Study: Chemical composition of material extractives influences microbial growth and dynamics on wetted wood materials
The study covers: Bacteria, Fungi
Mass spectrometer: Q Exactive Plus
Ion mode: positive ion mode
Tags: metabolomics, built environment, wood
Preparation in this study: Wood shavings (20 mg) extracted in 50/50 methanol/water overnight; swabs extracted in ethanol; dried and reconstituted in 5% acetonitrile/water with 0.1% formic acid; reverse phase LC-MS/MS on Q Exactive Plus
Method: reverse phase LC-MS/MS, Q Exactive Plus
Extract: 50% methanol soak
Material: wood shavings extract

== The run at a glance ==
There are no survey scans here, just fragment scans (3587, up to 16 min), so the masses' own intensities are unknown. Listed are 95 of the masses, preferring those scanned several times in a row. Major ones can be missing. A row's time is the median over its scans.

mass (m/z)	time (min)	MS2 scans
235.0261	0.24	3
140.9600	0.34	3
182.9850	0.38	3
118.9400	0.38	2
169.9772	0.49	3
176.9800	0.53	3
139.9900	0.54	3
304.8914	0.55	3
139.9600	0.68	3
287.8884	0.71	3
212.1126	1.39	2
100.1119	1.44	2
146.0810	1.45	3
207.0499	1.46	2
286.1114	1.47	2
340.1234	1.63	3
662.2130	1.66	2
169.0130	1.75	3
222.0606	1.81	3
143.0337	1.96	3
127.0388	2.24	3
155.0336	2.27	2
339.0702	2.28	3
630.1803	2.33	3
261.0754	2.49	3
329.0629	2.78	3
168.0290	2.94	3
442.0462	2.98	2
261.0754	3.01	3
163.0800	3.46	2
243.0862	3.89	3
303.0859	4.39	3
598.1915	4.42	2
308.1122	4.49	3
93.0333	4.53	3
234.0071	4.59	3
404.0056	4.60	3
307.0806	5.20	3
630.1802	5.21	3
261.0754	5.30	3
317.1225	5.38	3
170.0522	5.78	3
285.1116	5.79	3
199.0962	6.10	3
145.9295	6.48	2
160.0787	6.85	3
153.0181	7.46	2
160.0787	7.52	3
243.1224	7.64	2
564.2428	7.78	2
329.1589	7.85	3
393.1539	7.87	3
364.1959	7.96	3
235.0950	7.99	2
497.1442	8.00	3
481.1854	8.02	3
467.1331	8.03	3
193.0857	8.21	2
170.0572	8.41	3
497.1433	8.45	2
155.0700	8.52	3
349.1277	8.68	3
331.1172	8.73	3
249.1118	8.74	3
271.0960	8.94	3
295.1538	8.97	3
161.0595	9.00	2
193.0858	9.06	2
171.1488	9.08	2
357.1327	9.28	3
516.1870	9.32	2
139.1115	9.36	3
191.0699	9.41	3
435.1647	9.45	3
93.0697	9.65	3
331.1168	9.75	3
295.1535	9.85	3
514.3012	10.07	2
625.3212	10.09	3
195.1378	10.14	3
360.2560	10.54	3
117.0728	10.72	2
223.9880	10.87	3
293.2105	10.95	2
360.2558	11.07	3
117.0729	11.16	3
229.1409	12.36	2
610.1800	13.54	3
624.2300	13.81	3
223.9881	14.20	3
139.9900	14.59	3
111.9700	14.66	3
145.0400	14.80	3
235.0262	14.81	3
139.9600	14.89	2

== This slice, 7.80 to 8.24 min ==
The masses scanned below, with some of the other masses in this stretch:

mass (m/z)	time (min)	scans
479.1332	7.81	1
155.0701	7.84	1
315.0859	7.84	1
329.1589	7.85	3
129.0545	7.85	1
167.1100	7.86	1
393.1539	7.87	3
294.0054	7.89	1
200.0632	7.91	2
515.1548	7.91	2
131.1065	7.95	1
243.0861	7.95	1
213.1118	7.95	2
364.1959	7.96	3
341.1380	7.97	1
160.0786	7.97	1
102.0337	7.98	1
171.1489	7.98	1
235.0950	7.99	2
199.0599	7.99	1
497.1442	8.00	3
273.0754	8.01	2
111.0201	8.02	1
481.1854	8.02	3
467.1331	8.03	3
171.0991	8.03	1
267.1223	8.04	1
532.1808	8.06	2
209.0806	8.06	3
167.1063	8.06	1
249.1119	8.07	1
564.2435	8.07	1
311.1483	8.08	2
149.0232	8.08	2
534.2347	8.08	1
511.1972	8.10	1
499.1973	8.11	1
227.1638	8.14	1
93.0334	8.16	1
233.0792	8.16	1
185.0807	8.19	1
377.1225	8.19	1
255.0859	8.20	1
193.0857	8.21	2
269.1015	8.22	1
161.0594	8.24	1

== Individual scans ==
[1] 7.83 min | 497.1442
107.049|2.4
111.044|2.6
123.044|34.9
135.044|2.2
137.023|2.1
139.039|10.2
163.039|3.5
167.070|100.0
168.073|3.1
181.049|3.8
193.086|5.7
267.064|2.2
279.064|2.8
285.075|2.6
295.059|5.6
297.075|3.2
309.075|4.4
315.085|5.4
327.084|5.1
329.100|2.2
Tentative composition C26H25O10+.
Fragment ions:
- 315.085 C17H15O6+
- 309.075 C18H13O5+
- 295.059 C17H11O5+
- 193.086 C11H13O3+
- 167.070 C9H11O3+
- 139.039 C7H7O3+
- 123.044 C7H7O2+

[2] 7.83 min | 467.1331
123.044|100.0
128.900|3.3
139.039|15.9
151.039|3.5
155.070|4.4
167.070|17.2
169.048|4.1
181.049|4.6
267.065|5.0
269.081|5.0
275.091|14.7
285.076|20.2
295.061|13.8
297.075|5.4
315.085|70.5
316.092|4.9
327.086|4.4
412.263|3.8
Composition C25H23O9+; not identified further.
Fragment ions:
- 327.086 C18H15O6+
- 315.085 C17H15O6+
- 297.075 C17H13O5+
- 285.076 C16H13O5+
- 275.091 C15H15O5+
- 269.081 C16H13O4+
- 267.065 C16H11O4+
- 181.049 C9H9O4+
- 167.070 C9H11O3+
- 155.070 C8H11O3+
- 139.039 C7H7O3+
- 123.044 C7H7O2+

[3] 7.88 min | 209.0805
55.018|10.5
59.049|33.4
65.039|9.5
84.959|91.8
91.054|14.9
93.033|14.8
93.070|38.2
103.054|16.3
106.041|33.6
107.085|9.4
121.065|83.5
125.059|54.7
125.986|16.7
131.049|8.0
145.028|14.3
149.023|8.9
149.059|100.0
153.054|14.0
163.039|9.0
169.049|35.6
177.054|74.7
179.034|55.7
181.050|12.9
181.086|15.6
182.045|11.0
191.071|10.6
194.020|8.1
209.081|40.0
Composition C11H13O4+; not identified further.
Candidates for C11H12O4 [M+H]+, with the chance of each:
- 0.19 Sinapaldehyde, COc1cc(C=CC=O)cc(OC)c1O
- 0.06 Methyl ferulate, COC(=O)C=Cc1ccc(O)c(OC)c1
- 0.75 other
Fragment ions:
- 209.081 C11H13O4+ (precursor)
- 191.071 C11H11O3+
- 181.086 C10H13O3+
- 181.050 C9H9O4+
- 179.034 C9H7O4+
- 177.054 C10H9O3+
- 169.049 C8H9O4+
- 163.039 C9H7O3+
- 153.054 C8H9O3+
- 149.059 C9H9O2+
- 149.023 C8H5O3+
- 145.028 C9H5O2+
- 131.049 C9H7O+
- 125.059 C7H9O2+
- 121.065 C8H9O+
- 107.085 C8H11+
- 106.041 C7H6O+•
- 103.054 C8H7+
- 93.070 C7H9+
- 93.033 C6H5O+
- 91.054 C7H7+
- 65.039 C5H5+
- 59.049 C3H7O+
- 55.018 C3H3O+

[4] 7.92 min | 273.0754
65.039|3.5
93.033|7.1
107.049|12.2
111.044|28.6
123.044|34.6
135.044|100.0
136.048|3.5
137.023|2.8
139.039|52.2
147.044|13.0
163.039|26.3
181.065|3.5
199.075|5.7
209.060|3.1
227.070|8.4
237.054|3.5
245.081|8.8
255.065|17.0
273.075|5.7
Level 3: related to the [M+H]+ ion of Dihydrodaidzein, O=C1c2ccc(O)cc2OCC1c1ccc(O)cc1, with +O (+15.9949 Da). That gives C15H12O5 ([M+H]+). Most simply an extra oxygen (hydroxylated or oxidized form), position undetermined. Treat the relationship as a lead only.
Fragment ions:
- 273.075 C15H13O5+ (precursor)
- 255.065 C15H11O4+
- 245.081 C14H13O4+
- 227.070 C14H11O3+
- 209.060 C14H9O2+
- 199.075 C13H11O2+
- 181.065 C13H9O+
- 163.039 C9H7O3+
- 147.044 C9H7O2+
- 139.039 C7H7O3+
- 137.023 C7H5O3+
- 135.044 C8H7O2+
- 123.044 C7H7O2+
- 111.044 C6H7O2+
- 107.049 C7H7O+
- 93.033 C6H5O+

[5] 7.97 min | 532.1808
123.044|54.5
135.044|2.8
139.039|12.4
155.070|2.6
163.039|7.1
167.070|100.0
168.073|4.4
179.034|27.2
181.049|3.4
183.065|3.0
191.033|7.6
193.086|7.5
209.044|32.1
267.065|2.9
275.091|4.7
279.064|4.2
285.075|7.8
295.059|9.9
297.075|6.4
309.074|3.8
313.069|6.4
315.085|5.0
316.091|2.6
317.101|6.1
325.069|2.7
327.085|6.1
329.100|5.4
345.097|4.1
Ion C26H30NO11+, likely [M+NH4]+ of C26H26O11; structure open.
Fragment ions:
- 345.097 C18H17O7+
- 329.100 C18H17O6+
- 327.085 C18H15O6+
- 317.101 C17H17O6+
- 315.085 C17H15O6+
- 313.069 C17H13O6+
- 297.075 C17H13O5+
- 295.059 C17H11O5+
- 285.075 C16H13O5+
- 279.064 C17H11O4+
- 275.091 C15H15O5+
- 209.044 C10H9O5+
- 193.086 C11H13O3+
- 191.033 C10H7O4+
- 179.034 C9H7O4+
- 167.070 C9H11O3+
- 163.039 C9H7O3+
- 139.039 C7H7O3+
- 123.044 C7H7O2+

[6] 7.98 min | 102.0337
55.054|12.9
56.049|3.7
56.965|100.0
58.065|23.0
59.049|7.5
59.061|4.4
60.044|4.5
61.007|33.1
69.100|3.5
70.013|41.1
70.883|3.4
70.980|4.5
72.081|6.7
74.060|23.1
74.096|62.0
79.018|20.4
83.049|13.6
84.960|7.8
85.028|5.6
Not annotated.

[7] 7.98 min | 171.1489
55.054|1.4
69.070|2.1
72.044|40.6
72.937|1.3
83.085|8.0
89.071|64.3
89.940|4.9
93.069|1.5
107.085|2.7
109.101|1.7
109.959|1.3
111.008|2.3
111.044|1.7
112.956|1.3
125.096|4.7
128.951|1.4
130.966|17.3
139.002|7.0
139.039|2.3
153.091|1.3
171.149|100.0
Tentatively 3-Cyclohexyl-1,1-dimethylurea, CN(C)C(=O)NC1CCCCC1 or a related isomer (C9H18N2O, [M+H]+).
Candidates for C9H18N2O [M+H]+, with the chance of each:
- 0.32 3-Cyclohexyl-1,1-dimethylurea, CN(C)C(=O)NC1CCCCC1
- 0.68 other
Fragment ions:
- 171.149 C9H19N2O+ (precursor)
- 125.096 C8H13O+
- 107.085 C8H11+
- 89.071 C3H9N2O+
- 83.085 C6H11+
- 72.044 C3H6NO+

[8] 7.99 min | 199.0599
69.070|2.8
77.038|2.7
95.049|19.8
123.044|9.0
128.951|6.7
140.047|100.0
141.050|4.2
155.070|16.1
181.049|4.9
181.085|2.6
[M+H]+ of Syringic acid (C9H10O5); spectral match. COc1cc(C(=O)O)cc(OC)c1O Stereochemistry is not determined.
Fragment ions:
- 181.049 C9H9O4+
- 155.070 C8H11O3+
- 140.047 C7H8O3+•
- 123.044 C7H7O2+
- 95.049 C6H7O+
- 77.038 C6H5+ phenyl

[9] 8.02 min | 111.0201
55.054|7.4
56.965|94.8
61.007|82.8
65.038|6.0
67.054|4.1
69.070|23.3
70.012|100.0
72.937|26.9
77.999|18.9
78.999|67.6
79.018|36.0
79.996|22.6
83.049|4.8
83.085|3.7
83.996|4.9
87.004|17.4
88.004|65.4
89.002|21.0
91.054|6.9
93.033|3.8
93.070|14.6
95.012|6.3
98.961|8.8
No annotation.

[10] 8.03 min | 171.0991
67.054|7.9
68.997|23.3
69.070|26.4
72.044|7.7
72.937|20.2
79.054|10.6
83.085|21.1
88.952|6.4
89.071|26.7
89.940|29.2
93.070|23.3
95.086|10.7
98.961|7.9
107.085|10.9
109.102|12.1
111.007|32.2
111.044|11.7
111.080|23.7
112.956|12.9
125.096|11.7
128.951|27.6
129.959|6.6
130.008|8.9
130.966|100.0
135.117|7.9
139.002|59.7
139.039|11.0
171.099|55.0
Low-mass fragments fit 111.044 C6H7O2+.

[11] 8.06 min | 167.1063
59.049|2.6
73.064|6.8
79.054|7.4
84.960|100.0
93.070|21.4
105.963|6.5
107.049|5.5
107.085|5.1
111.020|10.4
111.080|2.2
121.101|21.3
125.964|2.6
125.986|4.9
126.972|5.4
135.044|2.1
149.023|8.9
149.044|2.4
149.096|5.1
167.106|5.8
Composition C10H15O2+; not identified further. Some main peaks are unassigned, so the spectrum may be mixed.

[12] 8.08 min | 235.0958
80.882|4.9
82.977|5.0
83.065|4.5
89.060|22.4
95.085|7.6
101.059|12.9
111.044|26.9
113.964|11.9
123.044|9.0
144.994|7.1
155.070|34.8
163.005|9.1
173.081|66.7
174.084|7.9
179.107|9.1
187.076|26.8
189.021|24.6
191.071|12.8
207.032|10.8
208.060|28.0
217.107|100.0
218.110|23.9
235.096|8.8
Composition C13H15O4+; not identified further. A better scan would help confirm this.

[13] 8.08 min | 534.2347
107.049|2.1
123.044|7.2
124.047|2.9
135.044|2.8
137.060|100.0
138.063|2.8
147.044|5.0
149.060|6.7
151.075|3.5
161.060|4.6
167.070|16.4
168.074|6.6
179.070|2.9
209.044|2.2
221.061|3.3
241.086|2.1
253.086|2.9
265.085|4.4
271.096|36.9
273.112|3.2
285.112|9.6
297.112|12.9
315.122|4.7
Ion C27H36NO10+, likely [M+NH4]+ of C27H32O10; structure open. Likely class: Dibenzylbutane lignans.
Candidates for C27H32O10 [M+NH4]+, with the chance of each:
- 0.44 COc1cc(C(O)C(CO)Oc2ccc(C(O)C(CO)c3ccc(O)c(OC)c3)cc2OC)ccc1O
- 0.06 COc1cc(C(O)C(CO)Oc2ccc(C(O)C(CO)Oc3ccccc3OC)cc2OC)ccc1O
- 0.50 other
Fragment ions:
- 315.122 C18H19O5+
- 297.112 C18H17O4+
- 285.112 C17H17O4+
- 271.096 C16H15O4+
- 265.085 C17H13O3+
- 167.070 C9H11O3+
- 161.060 C10H9O2+
- 149.060 C9H9O2+
- 147.044 C9H7O2+
- 137.060 C8H9O2+
- 123.044 C7H7O2+

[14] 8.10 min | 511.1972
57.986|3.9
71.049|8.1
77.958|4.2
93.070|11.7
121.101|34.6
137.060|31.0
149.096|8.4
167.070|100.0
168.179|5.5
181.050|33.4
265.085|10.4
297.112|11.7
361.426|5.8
Tentative composition C28H31O9+. A better scan would help confirm this.
Fragment ions:
- 297.112 C18H17O4+
- 265.085 C17H13O3+
- 181.050 C9H9O4+
- 167.070 C9H11O3+
- 149.096 C10H13O+
- 137.060 C8H9O2+
- 121.101 C9H13+
- 93.070 C7H9+
- 71.049 C4H7O+

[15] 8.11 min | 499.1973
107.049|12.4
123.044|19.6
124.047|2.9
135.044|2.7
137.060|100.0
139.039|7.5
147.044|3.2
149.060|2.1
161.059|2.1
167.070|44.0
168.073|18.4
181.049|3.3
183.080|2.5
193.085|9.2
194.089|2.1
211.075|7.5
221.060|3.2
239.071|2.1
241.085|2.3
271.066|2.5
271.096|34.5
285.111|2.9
Elutes with scan 13, and together they fit one molecule, C27H32O10, as [M+NH4]+ there and [M+H-H2O]+ here. From this scan alone: Candidate ion formulas, none certain: C28H27N4O5+, score 0.14. Low-mass fragments fit 139.039 C7H7O3+, 137.060 C8H9O2+, 123.044 C7H7O2+, 107.049 C7H7O+.

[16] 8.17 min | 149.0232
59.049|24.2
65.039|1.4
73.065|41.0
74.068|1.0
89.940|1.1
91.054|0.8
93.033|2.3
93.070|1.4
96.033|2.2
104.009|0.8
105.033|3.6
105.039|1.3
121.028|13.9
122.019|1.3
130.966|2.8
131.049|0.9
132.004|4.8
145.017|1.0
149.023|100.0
Tentative composition C8H5O3+. A better scan would help confirm this.

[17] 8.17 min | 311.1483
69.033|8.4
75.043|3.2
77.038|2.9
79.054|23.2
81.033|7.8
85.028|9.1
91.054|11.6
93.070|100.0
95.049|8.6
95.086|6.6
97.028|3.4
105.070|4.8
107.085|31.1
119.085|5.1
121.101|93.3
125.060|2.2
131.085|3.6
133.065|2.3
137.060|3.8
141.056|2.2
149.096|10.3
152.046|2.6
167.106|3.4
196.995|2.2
Composition C16H23O6+; not identified further.
Fragment ions:
- 149.096 C10H13O+
- 121.101 C9H13+
- 119.085 C9H11+
- 107.085 C8H11+
- 105.070 C8H9+
- 95.086 C7H11+
- 95.049 C6H7O+
- 93.070 C7H9+
- 91.054 C7H7+
- 85.028 C4H5O2+
- 81.033 C5H5O+
- 79.054 C6H7+
- 69.033 C4H5O+

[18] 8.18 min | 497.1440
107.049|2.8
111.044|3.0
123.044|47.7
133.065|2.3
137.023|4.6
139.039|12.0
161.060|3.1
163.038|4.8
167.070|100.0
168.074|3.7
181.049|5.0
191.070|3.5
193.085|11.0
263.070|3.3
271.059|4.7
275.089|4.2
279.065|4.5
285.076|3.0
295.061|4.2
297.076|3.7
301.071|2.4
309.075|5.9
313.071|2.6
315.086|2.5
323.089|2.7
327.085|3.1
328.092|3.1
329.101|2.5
Tentative composition C26H25O10+.
Fragment ions:
- 309.075 C18H13O5+
- 295.061 C17H11O5+
- 279.065 C17H11O4+
- 271.059 C15H11O5+
- 193.085 C11H13O3+
- 181.049 C9H9O4+
- 167.070 C9H11O3+
- 163.038 C9H7O3+
- 139.039 C7H7O3+
- 137.023 C7H5O3+
- 123.044 C7H7O2+

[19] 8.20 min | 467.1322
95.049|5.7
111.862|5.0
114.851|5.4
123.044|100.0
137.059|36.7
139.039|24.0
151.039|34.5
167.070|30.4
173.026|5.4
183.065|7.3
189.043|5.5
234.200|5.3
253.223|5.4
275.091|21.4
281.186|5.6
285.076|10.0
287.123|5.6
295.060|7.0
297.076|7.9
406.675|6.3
Low-mass fragments fit 139.039 C7H7O3+, 123.044 C7H7O2+, 95.049 C6H7O+.

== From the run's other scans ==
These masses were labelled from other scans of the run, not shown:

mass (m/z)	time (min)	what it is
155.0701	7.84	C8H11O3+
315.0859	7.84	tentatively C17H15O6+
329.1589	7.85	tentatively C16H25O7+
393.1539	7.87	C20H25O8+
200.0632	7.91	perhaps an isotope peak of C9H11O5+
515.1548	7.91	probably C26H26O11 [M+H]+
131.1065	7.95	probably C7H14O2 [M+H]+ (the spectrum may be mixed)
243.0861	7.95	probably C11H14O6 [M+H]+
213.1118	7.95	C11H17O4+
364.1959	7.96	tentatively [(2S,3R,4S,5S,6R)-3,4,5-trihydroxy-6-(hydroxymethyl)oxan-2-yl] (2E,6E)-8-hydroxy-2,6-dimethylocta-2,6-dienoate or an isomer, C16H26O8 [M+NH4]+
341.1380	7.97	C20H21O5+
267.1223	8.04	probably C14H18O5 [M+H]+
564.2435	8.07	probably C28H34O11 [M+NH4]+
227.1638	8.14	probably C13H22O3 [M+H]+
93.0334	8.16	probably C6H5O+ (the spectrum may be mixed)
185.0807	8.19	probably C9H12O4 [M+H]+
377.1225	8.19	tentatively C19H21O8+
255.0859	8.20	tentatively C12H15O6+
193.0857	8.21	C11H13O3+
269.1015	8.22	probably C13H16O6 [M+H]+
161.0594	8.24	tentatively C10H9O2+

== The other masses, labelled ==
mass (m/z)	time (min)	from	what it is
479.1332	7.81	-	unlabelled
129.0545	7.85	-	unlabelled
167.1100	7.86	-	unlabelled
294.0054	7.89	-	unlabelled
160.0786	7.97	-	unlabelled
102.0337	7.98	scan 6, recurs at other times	unlabelled (perhaps background, or a peak's tail)
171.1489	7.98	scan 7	tentatively 3-Cyclohexyl-1,1-dimethylurea or an isomer, C9H18N2O [M+H]+
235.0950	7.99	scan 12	probably C13H15O4+
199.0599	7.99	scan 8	putatively Syringic acid, C9H10O5 [M+H]+
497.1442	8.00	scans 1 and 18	tentatively C26H25O10+
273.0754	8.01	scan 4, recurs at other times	probably C15H12O5 [M+H]+ (perhaps background, or a peak's tail)
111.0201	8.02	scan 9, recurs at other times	unlabelled (perhaps background, or a peak's tail)
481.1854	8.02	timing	probably [M+H-2H2O]+ of the molecule that gives 534.2347 (C27H32O10)
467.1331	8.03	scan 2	C25H23O9+
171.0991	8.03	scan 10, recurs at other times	unlabelled (perhaps background, or a peak's tail)
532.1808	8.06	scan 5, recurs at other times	probably C26H26O11 [M+NH4]+ (perhaps background, or a peak's tail)
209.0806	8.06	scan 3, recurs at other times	C11H13O4+ (perhaps background, or a peak's tail)
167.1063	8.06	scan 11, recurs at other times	probably C10H15O2+ (the spectrum may be mixed) (perhaps background, or a peak's tail)
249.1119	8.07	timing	probably [M+H-H2O]+ of the molecule that gives 267.1223 (C14H18O5)
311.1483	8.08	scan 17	C16H23O6+
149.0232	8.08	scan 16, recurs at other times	tentatively C8H5O3+ (perhaps background, or a peak's tail)
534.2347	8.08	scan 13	probably C27H32O10 [M+NH4]+
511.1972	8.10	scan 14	tentatively C28H31O9+
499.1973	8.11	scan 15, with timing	probably [M+H-H2O]+ of the molecule that gives 534.2347 (C27H32O10)
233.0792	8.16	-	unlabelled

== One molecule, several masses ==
- At 8.04 min, 2 masses probably come from one molecule, C14H18O5: 267.1223 [M+H]+ and 249.1119 [M+H-H2O]+.
- At 8.08 min, 3 masses probably come from one molecule, C27H32O10: 534.2347 [M+NH4]+, 499.1973 [M+H-H2O]+ and 481.1854 [M+H-2H2O]+.